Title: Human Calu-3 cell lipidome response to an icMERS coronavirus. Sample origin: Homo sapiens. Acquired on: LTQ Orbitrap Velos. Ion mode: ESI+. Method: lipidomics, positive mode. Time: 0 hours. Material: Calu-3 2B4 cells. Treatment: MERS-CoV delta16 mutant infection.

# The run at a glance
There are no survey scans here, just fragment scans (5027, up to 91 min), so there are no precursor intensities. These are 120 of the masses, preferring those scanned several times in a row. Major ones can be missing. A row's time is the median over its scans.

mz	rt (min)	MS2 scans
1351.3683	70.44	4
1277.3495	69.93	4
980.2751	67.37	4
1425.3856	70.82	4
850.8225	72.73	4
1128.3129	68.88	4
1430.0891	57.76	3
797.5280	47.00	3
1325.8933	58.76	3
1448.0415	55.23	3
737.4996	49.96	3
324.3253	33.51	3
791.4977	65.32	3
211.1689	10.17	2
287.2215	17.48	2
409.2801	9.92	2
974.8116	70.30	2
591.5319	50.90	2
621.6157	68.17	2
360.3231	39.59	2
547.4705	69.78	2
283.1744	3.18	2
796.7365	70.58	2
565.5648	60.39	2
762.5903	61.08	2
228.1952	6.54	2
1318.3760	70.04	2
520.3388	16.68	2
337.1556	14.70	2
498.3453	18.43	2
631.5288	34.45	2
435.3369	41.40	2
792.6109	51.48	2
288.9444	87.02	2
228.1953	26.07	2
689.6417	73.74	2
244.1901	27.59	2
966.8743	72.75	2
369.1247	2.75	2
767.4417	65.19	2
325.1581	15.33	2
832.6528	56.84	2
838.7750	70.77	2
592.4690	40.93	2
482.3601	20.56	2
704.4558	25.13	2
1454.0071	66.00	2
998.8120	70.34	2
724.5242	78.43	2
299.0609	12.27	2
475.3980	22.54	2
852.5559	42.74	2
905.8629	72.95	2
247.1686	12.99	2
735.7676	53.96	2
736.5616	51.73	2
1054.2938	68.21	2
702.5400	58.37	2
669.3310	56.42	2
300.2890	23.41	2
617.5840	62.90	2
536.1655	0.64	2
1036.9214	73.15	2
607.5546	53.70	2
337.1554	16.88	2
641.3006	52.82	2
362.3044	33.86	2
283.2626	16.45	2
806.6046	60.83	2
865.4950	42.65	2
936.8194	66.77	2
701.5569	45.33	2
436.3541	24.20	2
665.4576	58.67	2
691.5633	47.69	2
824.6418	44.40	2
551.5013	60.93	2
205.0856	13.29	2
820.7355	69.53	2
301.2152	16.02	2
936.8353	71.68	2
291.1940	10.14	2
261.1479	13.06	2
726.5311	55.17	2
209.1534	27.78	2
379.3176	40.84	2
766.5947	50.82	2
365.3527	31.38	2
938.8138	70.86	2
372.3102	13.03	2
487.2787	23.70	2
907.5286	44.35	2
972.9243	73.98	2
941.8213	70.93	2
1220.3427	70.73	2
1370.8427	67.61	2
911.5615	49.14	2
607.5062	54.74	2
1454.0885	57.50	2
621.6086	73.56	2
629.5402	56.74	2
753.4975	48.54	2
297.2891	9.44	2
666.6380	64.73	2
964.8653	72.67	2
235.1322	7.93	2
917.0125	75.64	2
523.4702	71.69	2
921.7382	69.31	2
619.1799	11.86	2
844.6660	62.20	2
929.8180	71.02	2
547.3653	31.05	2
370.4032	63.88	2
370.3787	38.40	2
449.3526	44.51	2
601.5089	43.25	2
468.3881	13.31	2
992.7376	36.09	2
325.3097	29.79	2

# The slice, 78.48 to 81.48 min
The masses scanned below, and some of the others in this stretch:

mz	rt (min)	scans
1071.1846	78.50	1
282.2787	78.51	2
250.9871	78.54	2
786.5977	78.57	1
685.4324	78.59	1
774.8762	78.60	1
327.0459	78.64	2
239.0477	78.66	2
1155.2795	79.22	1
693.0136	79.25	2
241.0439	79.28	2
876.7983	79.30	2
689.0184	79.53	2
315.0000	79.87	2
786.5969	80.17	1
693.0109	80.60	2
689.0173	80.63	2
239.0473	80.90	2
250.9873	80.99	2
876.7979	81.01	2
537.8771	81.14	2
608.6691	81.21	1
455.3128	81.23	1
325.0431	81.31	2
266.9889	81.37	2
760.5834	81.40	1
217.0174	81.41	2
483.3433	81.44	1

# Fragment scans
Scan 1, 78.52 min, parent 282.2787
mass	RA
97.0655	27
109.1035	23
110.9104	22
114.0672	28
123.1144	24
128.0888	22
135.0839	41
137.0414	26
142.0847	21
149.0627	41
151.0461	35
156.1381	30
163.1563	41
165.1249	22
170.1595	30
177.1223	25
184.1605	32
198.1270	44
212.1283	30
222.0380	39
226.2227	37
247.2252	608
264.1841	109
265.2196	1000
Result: Best ion formula, uncertain: C18H36NO+. Some main peaks are unassigned, so the spectrum may be mixed.

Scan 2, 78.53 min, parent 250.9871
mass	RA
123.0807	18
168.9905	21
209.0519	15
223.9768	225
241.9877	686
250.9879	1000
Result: Likely inorganic or metal-containing ion.

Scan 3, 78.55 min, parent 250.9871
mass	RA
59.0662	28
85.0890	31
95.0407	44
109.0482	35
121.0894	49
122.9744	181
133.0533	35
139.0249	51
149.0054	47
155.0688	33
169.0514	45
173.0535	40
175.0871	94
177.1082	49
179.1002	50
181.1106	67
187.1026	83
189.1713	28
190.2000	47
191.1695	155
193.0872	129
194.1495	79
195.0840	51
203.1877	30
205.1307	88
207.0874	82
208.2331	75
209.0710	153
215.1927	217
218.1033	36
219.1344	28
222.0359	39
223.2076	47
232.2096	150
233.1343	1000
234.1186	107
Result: Likely inorganic or metal-containing ion. A better scan would help confirm this.

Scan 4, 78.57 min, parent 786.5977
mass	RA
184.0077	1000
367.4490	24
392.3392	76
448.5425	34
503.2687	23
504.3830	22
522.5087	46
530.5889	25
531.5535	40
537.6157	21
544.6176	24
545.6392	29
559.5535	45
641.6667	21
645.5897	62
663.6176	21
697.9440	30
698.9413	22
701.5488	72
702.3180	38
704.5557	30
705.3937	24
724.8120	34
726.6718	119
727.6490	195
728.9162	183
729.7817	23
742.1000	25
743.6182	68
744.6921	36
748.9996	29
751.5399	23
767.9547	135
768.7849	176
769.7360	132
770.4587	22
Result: Best ion formula, uncertain: C44H85NO8P+.
Assigned peaks: 392.3392 = C21H46NO5+; 701.5488 = C40H78O7P+

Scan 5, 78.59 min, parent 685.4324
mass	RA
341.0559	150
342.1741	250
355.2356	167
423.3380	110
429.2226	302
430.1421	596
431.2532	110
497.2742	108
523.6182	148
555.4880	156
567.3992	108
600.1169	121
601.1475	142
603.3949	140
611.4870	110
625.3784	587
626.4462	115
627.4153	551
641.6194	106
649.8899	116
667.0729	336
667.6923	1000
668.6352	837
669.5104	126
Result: Composition C42H63NaO4P+; not identified further. This ion alone may not settle the call.

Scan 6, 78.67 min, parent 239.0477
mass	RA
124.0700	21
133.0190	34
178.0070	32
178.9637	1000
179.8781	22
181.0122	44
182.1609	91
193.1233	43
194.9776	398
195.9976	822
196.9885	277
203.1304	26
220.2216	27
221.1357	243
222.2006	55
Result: Likely inorganic or metal-containing ion. A better scan would help confirm this.

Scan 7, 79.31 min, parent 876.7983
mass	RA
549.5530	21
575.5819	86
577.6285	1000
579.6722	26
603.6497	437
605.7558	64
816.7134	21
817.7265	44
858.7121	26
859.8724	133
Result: Ion C55H106NO6+, likely [M+NH4]+ of C55H102O6; structure open. A better scan would help confirm this.
Assigned peaks: 577.6285 = C40H81O+; 817.7265 = C52H97O6+

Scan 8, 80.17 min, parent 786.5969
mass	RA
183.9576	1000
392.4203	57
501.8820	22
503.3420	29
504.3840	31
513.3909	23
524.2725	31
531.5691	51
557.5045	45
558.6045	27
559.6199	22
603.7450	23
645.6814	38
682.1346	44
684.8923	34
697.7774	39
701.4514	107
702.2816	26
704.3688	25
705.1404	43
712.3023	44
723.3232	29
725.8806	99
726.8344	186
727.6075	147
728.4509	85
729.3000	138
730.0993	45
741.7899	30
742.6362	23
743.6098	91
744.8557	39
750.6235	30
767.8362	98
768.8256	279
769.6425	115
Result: Best ion formula, uncertain: C44H85NO8P+. Some main peaks are unassigned, so the spectrum may be mixed.

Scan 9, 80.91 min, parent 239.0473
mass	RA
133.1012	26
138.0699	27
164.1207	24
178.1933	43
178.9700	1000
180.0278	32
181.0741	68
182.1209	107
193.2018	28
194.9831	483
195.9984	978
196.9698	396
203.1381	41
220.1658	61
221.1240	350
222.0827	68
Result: Likely inorganic or metal-containing ion. A better scan would help confirm this.

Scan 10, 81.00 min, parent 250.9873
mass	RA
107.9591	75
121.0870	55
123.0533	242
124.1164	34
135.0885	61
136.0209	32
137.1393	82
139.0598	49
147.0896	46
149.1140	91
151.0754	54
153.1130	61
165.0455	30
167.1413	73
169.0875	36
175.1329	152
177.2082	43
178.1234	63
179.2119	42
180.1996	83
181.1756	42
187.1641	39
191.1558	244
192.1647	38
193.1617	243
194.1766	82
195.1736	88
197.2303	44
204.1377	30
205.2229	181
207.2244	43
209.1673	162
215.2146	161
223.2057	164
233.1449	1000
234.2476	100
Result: Likely inorganic or metal-containing ion. A better scan would help confirm this.

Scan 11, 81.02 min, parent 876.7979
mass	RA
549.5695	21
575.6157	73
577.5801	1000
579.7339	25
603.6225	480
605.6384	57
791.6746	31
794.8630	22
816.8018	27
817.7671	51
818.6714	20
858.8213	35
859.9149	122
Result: Best ion formula, uncertain: C55H106NO6+.
Assigned peaks: 575.6157 = C40H79O+; 817.7671 = C53H101O5+

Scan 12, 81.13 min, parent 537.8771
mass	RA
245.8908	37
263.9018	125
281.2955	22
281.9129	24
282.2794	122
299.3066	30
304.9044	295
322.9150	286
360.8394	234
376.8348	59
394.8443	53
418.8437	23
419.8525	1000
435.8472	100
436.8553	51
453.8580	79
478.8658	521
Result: Likely inorganic or metal-containing ion.

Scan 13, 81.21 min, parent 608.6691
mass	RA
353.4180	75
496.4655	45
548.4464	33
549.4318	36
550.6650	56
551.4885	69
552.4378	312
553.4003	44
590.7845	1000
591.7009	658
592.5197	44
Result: Likely inorganic or metal-containing ion.

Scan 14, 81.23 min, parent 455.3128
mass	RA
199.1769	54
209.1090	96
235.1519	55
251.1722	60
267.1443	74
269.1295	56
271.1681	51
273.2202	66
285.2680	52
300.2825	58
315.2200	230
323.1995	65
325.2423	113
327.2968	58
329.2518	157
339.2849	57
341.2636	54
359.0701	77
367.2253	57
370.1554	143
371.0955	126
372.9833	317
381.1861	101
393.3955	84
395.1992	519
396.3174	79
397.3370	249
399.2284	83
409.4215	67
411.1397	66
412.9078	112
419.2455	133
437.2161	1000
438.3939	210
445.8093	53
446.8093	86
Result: Best ion formula, uncertain: C27H44NaO4+. This ion alone may not settle the call.

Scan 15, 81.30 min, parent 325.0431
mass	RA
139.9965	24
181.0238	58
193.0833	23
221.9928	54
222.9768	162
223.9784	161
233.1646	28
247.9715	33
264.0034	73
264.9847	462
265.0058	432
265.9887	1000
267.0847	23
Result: Probably not a sample metabolite as such: calcium adduct ion, CaC16H15NO2S+.

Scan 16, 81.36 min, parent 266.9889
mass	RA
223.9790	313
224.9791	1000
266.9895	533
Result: Likely inorganic or metal-containing ion.

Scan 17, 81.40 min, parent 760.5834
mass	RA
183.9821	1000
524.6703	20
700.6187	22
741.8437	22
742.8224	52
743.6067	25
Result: Composition C42H83NO8P+; not identified further. A better scan would help confirm this. Some main peaks are unassigned, so the spectrum may be mixed.

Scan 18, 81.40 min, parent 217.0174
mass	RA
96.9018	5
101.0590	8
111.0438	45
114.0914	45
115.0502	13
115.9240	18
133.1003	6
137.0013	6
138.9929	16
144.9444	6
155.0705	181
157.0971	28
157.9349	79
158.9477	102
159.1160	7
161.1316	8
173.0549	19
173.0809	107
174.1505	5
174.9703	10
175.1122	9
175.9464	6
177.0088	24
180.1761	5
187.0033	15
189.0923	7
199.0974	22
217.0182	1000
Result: No confident match or formula.

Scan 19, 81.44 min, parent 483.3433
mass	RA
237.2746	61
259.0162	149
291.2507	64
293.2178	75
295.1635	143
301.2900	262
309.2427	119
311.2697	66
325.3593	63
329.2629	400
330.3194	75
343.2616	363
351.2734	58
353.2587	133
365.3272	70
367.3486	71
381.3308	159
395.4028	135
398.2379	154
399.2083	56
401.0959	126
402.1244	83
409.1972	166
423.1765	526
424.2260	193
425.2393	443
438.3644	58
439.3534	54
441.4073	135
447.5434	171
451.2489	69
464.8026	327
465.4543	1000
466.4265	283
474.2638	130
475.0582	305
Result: Best ion formula, uncertain: C29H48NaO4+. This ion alone may not settle the call.

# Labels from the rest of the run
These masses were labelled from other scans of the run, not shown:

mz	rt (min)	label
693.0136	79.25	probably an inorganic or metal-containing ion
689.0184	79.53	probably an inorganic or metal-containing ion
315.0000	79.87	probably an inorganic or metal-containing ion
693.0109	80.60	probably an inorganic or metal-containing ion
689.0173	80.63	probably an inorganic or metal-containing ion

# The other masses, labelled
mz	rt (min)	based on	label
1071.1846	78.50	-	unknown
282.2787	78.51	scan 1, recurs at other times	tentatively C18H36NO+ (the spectrum may be mixed) (perhaps background, or a peak's tail)
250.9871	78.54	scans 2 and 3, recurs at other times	probably an inorganic or metal-containing ion (perhaps background, or a peak's tail)
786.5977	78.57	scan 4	tentatively C44H85NO8P+
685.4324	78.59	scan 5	probably C42H63NaO4P+
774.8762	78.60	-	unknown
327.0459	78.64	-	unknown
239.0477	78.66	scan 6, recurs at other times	probably an inorganic or metal-containing ion (perhaps background, or a peak's tail)
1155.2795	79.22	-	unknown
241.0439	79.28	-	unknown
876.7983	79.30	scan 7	probably C55H102O6 [M+NH4]+
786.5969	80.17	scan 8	tentatively C44H85NO8P+ (the spectrum may be mixed)
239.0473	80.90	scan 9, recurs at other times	probably an inorganic or metal-containing ion (perhaps background, or a peak's tail)
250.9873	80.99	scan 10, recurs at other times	probably an inorganic or metal-containing ion (perhaps background, or a peak's tail)
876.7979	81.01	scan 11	tentatively C55H106NO6+
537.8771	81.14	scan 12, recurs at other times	probably an inorganic or metal-containing ion (perhaps background, or a peak's tail)
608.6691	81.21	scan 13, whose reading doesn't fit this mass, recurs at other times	unknown (perhaps background, or a peak's tail)
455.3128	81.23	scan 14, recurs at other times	tentatively C27H44NaO4+ (perhaps background, or a peak's tail)
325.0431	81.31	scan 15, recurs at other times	probably a calcium adduct ion (perhaps background, or a peak's tail)
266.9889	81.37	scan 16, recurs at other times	probably an inorganic or metal-containing ion (perhaps background, or a peak's tail)
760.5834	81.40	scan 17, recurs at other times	probably C42H83NO8P+ (the spectrum may be mixed) (perhaps background, or a peak's tail)
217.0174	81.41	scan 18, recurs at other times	unknown (perhaps background, or a peak's tail)
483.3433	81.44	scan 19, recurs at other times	tentatively C29H48NaO4+ (perhaps background, or a peak's tail)